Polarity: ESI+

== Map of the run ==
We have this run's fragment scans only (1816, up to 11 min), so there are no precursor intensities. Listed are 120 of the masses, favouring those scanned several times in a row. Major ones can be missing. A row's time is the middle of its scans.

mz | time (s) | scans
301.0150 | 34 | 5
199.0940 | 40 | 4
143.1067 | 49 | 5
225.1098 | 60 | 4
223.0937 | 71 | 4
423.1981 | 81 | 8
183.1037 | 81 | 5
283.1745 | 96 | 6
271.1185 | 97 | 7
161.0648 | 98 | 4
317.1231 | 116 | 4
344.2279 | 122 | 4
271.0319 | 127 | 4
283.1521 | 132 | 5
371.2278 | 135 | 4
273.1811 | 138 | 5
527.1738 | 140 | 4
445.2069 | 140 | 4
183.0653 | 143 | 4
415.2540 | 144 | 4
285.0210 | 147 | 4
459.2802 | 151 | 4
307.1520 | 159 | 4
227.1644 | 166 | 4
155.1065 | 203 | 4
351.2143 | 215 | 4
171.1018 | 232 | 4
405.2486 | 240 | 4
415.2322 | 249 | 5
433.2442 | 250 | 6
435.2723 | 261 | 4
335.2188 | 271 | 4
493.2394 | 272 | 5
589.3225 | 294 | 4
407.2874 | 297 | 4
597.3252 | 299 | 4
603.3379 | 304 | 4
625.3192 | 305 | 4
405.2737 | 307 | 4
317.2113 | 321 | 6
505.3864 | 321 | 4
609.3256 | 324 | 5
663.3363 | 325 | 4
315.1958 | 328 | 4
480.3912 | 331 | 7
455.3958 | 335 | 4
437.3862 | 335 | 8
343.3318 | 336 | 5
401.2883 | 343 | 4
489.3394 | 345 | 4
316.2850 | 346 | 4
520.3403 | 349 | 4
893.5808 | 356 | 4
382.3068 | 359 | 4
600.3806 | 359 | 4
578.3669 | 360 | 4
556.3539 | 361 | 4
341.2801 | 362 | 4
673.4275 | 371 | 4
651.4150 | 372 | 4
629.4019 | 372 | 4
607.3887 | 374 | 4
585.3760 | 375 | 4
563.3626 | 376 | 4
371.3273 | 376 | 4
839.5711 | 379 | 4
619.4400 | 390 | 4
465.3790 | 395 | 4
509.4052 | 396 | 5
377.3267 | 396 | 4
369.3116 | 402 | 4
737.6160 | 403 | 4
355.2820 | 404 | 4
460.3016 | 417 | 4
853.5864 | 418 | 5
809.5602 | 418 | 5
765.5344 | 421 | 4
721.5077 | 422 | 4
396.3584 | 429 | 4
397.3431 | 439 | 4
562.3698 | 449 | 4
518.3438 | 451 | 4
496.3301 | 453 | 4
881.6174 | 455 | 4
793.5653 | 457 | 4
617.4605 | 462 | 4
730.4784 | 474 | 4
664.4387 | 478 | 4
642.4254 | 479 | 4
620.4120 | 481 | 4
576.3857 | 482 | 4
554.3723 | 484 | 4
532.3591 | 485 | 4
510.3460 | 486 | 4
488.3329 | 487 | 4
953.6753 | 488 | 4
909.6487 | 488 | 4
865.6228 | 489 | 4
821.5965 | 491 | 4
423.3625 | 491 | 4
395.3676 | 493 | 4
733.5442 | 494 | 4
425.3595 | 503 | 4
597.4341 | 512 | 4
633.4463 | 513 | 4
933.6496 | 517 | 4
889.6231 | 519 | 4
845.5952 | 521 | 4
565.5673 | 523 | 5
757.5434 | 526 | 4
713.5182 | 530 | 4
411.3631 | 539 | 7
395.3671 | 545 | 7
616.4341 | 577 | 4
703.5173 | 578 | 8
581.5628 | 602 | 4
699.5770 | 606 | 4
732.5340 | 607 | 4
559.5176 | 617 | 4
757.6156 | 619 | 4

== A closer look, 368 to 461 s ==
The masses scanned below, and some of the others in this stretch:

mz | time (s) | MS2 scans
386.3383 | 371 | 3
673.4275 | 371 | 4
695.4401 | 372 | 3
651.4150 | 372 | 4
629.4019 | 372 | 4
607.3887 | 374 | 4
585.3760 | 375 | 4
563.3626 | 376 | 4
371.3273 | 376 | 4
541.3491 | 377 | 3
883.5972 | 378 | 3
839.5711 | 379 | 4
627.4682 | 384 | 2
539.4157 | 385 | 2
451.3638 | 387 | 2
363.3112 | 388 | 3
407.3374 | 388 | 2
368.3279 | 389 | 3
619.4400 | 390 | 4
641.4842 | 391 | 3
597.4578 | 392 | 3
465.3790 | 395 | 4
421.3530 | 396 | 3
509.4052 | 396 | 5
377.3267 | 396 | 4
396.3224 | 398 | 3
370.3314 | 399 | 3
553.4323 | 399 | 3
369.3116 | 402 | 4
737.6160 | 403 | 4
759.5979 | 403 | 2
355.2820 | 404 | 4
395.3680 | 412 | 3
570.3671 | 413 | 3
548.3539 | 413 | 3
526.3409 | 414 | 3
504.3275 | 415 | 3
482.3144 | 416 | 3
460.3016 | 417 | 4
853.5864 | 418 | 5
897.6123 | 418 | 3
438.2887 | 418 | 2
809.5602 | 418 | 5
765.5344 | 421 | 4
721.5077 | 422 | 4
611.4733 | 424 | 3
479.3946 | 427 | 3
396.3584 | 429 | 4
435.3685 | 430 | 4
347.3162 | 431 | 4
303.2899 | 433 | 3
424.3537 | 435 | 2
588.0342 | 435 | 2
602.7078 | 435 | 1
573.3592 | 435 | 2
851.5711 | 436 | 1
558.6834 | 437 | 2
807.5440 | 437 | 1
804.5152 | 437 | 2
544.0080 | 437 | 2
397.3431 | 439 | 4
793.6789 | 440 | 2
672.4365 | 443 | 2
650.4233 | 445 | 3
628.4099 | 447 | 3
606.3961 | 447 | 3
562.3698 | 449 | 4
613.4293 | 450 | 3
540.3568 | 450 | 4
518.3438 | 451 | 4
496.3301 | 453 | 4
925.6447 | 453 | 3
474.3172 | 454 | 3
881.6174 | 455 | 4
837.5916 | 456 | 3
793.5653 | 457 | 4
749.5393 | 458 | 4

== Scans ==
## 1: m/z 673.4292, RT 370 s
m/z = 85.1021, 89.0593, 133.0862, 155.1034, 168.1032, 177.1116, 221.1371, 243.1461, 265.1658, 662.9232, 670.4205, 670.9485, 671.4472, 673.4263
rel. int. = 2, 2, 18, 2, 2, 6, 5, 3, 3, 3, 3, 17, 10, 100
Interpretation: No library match. Formula: undetermined. Small ions: 133.0862 C6H13O3+, 89.0593 C4H9O2+.

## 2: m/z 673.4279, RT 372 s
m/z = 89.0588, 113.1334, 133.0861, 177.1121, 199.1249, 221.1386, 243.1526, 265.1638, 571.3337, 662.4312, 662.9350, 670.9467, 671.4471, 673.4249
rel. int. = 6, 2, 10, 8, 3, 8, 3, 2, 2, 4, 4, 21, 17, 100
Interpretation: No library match. Formula: undetermined. Small ions: 133.0861 C6H13O3+, 89.0588 C4H9O2+.

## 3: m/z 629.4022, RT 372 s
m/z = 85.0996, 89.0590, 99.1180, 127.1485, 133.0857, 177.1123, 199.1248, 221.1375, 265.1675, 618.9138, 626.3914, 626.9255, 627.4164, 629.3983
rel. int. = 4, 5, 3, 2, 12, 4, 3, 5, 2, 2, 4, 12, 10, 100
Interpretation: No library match. Formula: undetermined. Small ions: 133.0857 C6H13O3+, 127.1485 C9H19+, 89.0590 C4H9O2+.

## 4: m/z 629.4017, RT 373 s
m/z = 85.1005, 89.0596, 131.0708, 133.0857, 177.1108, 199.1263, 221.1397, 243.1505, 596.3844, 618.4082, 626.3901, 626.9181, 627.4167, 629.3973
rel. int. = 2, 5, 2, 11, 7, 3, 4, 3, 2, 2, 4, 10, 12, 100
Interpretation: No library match. Formula: undetermined. Small ions: 133.0857 C6H13O3+, 131.0708 C6H11O3+, 89.0596 C4H9O2+, 85.1005 C6H13+.

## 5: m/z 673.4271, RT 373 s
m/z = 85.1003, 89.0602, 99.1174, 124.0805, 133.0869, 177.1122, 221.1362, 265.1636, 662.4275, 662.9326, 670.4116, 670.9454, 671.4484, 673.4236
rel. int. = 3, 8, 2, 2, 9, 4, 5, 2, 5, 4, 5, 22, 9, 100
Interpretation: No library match. Formula: undetermined. Small ions: 99.1174 C7H15+, 89.0602 C4H9O2+.

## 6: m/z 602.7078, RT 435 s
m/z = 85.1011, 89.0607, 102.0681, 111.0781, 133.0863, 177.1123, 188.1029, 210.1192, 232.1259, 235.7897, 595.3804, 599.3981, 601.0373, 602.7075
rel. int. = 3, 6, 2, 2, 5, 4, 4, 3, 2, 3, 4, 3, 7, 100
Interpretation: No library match. Formula: undetermined. Small ions: 133.0863 C6H13O3+, 85.1011 C6H13+.

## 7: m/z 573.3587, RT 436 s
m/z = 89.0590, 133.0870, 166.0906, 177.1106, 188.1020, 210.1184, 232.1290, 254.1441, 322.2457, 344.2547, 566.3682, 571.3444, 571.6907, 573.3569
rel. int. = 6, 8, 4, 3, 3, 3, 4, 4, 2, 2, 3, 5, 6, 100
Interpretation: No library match. Formula: undetermined. Small ions: 89.0590 C4H9O2+.

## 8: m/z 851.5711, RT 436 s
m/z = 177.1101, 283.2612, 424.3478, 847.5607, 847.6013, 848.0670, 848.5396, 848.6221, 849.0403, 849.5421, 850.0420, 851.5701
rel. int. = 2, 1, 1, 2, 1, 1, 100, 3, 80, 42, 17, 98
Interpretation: Best ion formula, uncertain: C42H84NaO15+. This ion alone may not settle the call.

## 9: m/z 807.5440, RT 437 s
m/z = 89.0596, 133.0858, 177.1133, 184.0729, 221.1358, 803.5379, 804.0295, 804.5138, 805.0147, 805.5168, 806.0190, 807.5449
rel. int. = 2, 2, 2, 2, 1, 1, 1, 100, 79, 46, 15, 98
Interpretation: Best ion formula, uncertain: C40H80NaO14+. This ion alone may not settle the call.

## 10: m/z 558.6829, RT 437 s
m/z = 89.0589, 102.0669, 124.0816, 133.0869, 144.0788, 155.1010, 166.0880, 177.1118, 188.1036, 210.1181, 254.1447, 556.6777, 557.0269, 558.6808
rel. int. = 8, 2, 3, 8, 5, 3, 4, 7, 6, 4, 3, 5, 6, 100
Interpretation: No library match. Formula: undetermined. Small ions: 89.0589 C4H9O2+.

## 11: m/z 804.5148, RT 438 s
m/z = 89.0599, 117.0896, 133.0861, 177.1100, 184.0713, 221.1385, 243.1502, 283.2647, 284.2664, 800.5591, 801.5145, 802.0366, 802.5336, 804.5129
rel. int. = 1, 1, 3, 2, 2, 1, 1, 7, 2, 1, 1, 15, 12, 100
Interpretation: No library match. Formula: undetermined. Small ions: 133.0861 C6H13O3+, 89.0599 C4H9O2+.

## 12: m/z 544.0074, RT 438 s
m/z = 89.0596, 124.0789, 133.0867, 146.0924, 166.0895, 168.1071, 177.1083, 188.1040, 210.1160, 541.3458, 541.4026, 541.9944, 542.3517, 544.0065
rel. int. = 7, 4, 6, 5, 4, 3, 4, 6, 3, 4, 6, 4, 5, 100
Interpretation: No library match. Formula: undetermined. Small ions: 89.0596 C4H9O2+.

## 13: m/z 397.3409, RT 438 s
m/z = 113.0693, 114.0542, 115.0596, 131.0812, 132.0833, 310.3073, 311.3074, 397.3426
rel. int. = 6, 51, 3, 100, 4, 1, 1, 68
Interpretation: Ion C23H45N2O3+, likely [M+H]+ of C23H44N2O3; structure open. Estimated probability 0.79.
Candidates for C23H44N2O3 [M+H]+, with the chance of each: CCCCCCCCCCCCCCCCCC(=O)NCCN1CCOC1=O (in silico): 0.16 | not listed: 0.84
Fragment ions: 114.0542 C5H8NO2+ | 131.0812 C5H11N2O2+ | 397.3426 C23H45N2O3+ (precursor)

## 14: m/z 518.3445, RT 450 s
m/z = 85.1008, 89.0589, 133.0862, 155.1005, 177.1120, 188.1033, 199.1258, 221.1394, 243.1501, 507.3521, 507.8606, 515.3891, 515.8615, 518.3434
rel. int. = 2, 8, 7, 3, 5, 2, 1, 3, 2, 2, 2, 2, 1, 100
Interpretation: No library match. Formula: undetermined. Small ions: 133.0862 C6H13O3+, 89.0589 C4H9O2+, 85.1008 C6H13+.

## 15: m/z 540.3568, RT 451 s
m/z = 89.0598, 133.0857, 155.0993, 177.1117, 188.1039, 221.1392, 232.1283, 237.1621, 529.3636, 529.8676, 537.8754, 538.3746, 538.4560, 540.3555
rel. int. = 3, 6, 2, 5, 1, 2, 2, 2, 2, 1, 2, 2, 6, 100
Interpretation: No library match. Formula: undetermined. Small ions: 133.0857 C6H13O3+, 89.0598 C4H9O2+.

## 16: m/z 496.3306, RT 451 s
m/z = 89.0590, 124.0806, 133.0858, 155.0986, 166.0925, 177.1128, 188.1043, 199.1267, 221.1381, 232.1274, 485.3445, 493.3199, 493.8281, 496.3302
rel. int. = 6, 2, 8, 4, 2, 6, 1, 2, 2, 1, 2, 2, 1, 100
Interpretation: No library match. Formula: undetermined. Small ions: 133.0858 C6H13O3+, 89.0590 C4H9O2+.

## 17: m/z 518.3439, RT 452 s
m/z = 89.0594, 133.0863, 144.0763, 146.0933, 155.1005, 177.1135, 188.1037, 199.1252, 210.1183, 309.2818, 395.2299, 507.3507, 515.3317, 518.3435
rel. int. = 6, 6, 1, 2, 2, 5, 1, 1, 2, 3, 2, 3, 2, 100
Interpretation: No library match. Formula: undetermined. Small ions: 144.0763 C5H10N3O2+, 133.0863 C6H13O3+, 89.0594 C4H9O2+.

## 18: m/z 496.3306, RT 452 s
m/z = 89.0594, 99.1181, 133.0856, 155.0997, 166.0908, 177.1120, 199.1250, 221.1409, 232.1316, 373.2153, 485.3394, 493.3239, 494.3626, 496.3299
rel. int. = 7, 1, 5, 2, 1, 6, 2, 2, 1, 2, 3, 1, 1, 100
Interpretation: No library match. Formula: undetermined. Small ions: 133.0856 C6H13O3+, 89.0594 C4H9O2+.

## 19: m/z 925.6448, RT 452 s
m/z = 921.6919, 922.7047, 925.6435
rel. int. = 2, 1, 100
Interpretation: Best ion formula, uncertain: C46H94NaO16+. This ion alone may not settle the call.

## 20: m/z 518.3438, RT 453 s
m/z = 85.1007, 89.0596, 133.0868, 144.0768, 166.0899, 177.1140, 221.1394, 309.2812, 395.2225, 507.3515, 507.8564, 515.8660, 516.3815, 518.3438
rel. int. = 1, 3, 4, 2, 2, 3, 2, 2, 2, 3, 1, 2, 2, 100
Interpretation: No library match. Formula: undetermined. Small ions: 89.0596 C4H9O2+, 85.1007 C6H13+.

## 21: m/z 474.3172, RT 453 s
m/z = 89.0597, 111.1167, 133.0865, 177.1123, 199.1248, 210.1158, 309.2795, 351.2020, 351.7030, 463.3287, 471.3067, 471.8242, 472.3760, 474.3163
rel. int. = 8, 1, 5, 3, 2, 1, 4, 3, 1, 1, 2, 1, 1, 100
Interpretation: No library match. Formula: undetermined. Small ions: 111.1167 C8H15+, 89.0597 C4H9O2+.

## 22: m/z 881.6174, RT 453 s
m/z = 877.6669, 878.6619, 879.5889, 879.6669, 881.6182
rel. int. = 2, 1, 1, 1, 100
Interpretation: Best ion formula, uncertain: C44H90NaO15+. This ion alone may not settle the call.

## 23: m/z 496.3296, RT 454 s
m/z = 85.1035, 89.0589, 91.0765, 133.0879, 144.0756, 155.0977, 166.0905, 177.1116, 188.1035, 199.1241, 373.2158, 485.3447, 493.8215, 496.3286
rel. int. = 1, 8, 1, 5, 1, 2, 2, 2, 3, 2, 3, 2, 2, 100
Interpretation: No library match. Formula: undetermined. Small ions: 89.0589 C4H9O2+.

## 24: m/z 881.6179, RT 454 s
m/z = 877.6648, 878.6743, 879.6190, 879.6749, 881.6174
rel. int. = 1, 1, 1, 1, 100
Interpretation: Best ion formula, uncertain: C44H90NaO15+. This ion alone may not settle the call.

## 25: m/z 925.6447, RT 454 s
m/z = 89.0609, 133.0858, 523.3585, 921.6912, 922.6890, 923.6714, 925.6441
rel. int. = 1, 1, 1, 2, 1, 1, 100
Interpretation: Best ion formula, uncertain: C46H94NaO16+. This ion alone may not settle the call.

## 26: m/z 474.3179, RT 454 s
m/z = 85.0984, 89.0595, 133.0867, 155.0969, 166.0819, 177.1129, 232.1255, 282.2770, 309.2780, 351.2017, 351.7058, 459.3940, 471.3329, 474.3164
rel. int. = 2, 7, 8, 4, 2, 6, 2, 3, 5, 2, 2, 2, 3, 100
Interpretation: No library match. Formula: undetermined. Small ions: 89.0595 C4H9O2+.

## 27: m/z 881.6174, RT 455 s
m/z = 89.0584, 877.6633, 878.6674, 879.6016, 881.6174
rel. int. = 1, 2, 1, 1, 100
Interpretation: Best ion formula, uncertain: C44H90NaO15+. This ion alone may not settle the call.

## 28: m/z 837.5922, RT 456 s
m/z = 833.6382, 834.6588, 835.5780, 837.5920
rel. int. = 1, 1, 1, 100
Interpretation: Composition C42H86NaO14+; not identified further. This ion alone may not settle the call.

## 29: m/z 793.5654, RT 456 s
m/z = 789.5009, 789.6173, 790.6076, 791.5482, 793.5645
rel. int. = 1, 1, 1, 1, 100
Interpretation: Best ion formula, uncertain: C40H82NaO13+. This ion alone may not settle the call.

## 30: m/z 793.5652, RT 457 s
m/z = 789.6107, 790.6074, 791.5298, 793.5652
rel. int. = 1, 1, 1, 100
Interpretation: Composition C40H82NaO13+; not identified further. This ion alone may not settle the call.

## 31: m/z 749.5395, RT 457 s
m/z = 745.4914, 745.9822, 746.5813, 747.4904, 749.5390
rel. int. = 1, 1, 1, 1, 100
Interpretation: Best ion formula, uncertain: C38H78NaO12+. This ion alone may not settle the call.

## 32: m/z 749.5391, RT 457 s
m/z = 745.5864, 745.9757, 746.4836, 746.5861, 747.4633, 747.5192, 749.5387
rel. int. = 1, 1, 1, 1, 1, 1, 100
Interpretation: Best ion formula, uncertain: C38H78NaO12+. This ion alone may not settle the call.

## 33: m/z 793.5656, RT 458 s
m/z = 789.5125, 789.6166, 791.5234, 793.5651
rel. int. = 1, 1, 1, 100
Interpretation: Best ion formula, uncertain: C40H82NaO13+. This ion alone may not settle the call.

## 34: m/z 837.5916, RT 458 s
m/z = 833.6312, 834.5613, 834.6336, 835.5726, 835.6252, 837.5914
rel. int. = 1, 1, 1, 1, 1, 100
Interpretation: Best ion formula, uncertain: C42H86NaO14+. This ion alone may not settle the call.

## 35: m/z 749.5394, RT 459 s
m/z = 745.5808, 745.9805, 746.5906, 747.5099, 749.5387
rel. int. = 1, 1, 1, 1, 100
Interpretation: Best ion formula, uncertain: C38H78NaO12+. This ion alone may not settle the call.

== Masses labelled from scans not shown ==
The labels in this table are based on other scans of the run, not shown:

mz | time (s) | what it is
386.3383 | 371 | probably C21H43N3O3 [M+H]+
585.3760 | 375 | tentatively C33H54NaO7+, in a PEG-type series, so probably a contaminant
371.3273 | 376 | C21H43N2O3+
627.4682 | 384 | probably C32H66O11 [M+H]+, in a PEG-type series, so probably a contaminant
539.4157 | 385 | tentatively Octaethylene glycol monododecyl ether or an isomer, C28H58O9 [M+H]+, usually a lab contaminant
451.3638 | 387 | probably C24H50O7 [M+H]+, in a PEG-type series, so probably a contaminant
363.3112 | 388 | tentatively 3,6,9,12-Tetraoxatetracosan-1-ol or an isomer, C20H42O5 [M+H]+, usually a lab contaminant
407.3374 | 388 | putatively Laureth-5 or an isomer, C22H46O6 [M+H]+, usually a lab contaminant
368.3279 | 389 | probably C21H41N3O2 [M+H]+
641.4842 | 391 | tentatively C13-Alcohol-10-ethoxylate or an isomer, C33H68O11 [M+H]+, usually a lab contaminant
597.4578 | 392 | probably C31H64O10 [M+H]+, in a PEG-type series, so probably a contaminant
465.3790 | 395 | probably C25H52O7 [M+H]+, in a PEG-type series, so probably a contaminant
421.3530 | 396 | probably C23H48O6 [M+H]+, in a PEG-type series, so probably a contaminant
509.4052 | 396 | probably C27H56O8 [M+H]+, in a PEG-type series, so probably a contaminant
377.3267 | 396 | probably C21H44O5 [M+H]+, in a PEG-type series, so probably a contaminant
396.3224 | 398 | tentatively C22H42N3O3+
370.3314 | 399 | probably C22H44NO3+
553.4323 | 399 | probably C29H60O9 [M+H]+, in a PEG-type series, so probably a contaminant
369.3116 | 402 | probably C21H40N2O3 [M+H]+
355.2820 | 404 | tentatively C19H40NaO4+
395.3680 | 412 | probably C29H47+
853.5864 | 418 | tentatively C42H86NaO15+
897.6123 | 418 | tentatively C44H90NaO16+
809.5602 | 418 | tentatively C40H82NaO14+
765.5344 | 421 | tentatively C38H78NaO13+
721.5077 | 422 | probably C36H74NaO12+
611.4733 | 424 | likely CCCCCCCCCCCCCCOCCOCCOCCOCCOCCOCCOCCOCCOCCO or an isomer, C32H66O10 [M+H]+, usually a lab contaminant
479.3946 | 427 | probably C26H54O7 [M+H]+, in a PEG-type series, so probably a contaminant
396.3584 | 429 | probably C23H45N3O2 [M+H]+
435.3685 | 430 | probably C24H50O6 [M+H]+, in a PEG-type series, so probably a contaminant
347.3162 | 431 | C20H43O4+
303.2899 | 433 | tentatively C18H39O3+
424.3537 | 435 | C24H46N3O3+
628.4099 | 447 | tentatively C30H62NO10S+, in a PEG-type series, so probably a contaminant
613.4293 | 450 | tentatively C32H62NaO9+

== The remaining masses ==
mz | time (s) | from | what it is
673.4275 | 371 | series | likely an ethoxylated polymer, in a series with steps of C2H4O
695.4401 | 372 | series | likely an ethoxylated polymer, in a series with steps of C2H4O
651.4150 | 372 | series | likely an ethoxylated polymer, in a series with steps of C2H4O
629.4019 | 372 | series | likely an ethoxylated polymer, in a series with steps of C2H4O
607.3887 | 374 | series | likely an ethoxylated polymer, in a series with steps of C2H4O
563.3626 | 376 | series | likely an ethoxylated polymer, in a series with steps of C2H4O
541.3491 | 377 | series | likely an ethoxylated polymer, in a series with steps of C2H4O
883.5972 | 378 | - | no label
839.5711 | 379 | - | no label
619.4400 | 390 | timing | probably [M+Na]+ of the molecule that gives 597.4578 (C31H64O10), in a PEG-type series, so probably a contaminant
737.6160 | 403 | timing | probably [2M+H]+ of the molecule that gives 369.3116 (C21H40N2O3)
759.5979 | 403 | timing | probably [2M+Na]+ of the molecule that gives 369.3116 (C21H40N2O3)
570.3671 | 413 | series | likely an ethoxylated polymer, in a series with steps of C2H4O
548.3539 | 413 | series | likely an ethoxylated polymer, in a series with steps of C2H4O
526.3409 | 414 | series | likely an ethoxylated polymer, in a series with steps of C2H4O
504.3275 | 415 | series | likely an ethoxylated polymer, in a series with steps of C2H4O
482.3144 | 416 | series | likely an ethoxylated polymer, in a series with steps of C2H4O
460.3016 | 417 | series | likely an ethoxylated polymer, in a series with steps of C2H4O
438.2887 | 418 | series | likely an ethoxylated polymer, in a series with steps of C2H4O
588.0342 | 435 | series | likely an ethoxylated polymer, in a series with steps of C2H4O
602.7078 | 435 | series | likely an ethoxylated polymer, in a series with steps of C2H4O
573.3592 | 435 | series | likely an ethoxylated polymer, in a series with steps of C2H4O
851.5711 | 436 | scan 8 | tentatively C42H84NaO15+
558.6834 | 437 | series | likely an ethoxylated polymer, in a series with steps of C2H4O
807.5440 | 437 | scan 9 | tentatively C40H80NaO14+
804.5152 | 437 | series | likely an ethoxylated polymer, in a series with steps of C2H4O
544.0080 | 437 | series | likely an ethoxylated polymer, in a series with steps of C2H4O
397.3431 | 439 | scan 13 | probably C23H44N2O3 [M+H]+
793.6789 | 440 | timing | probably [2M+H]+ of the molecule that gives 397.3431 (C23H44N2O3)
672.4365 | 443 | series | likely an ethoxylated polymer, in a series with steps of C2H4O
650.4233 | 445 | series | likely an ethoxylated polymer, in a series with steps of C2H4O
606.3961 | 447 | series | likely an ethoxylated polymer, in a series with steps of C2H4O
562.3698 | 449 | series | likely an ethoxylated polymer, in a series with steps of C2H4O
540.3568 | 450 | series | likely an ethoxylated polymer, in a series with steps of C2H4O
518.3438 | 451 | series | likely an ethoxylated polymer, in a series with steps of C2H4O
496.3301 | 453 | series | likely an ethoxylated polymer, in a series with steps of C2H4O
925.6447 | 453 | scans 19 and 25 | tentatively C46H94NaO16+
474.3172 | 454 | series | likely an ethoxylated polymer, in a series with steps of C2H4O
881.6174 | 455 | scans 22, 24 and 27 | tentatively C44H90NaO15+
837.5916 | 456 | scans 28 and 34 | probably C42H86NaO14+
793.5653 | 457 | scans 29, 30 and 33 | tentatively C40H82NaO13+
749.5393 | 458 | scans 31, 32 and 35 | tentatively C38H78NaO12+

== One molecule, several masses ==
- At 392 s, 2 masses probably come from one molecule, C31H64O10, in a PEG-type series, so probably a contaminant: 597.4578 [M+H]+ and 619.4400 [M+Na]+.
- At 402 s, 3 masses probably come from one molecule, C21H40N2O3: 369.3116 [M+H]+, 737.6160 [2M+H]+ and 759.5979 [2M+Na]+.
- At 439 s, 2 masses probably come from one molecule, C23H44N2O3: 397.3431 [M+H]+ and 793.6789 [2M+H]+.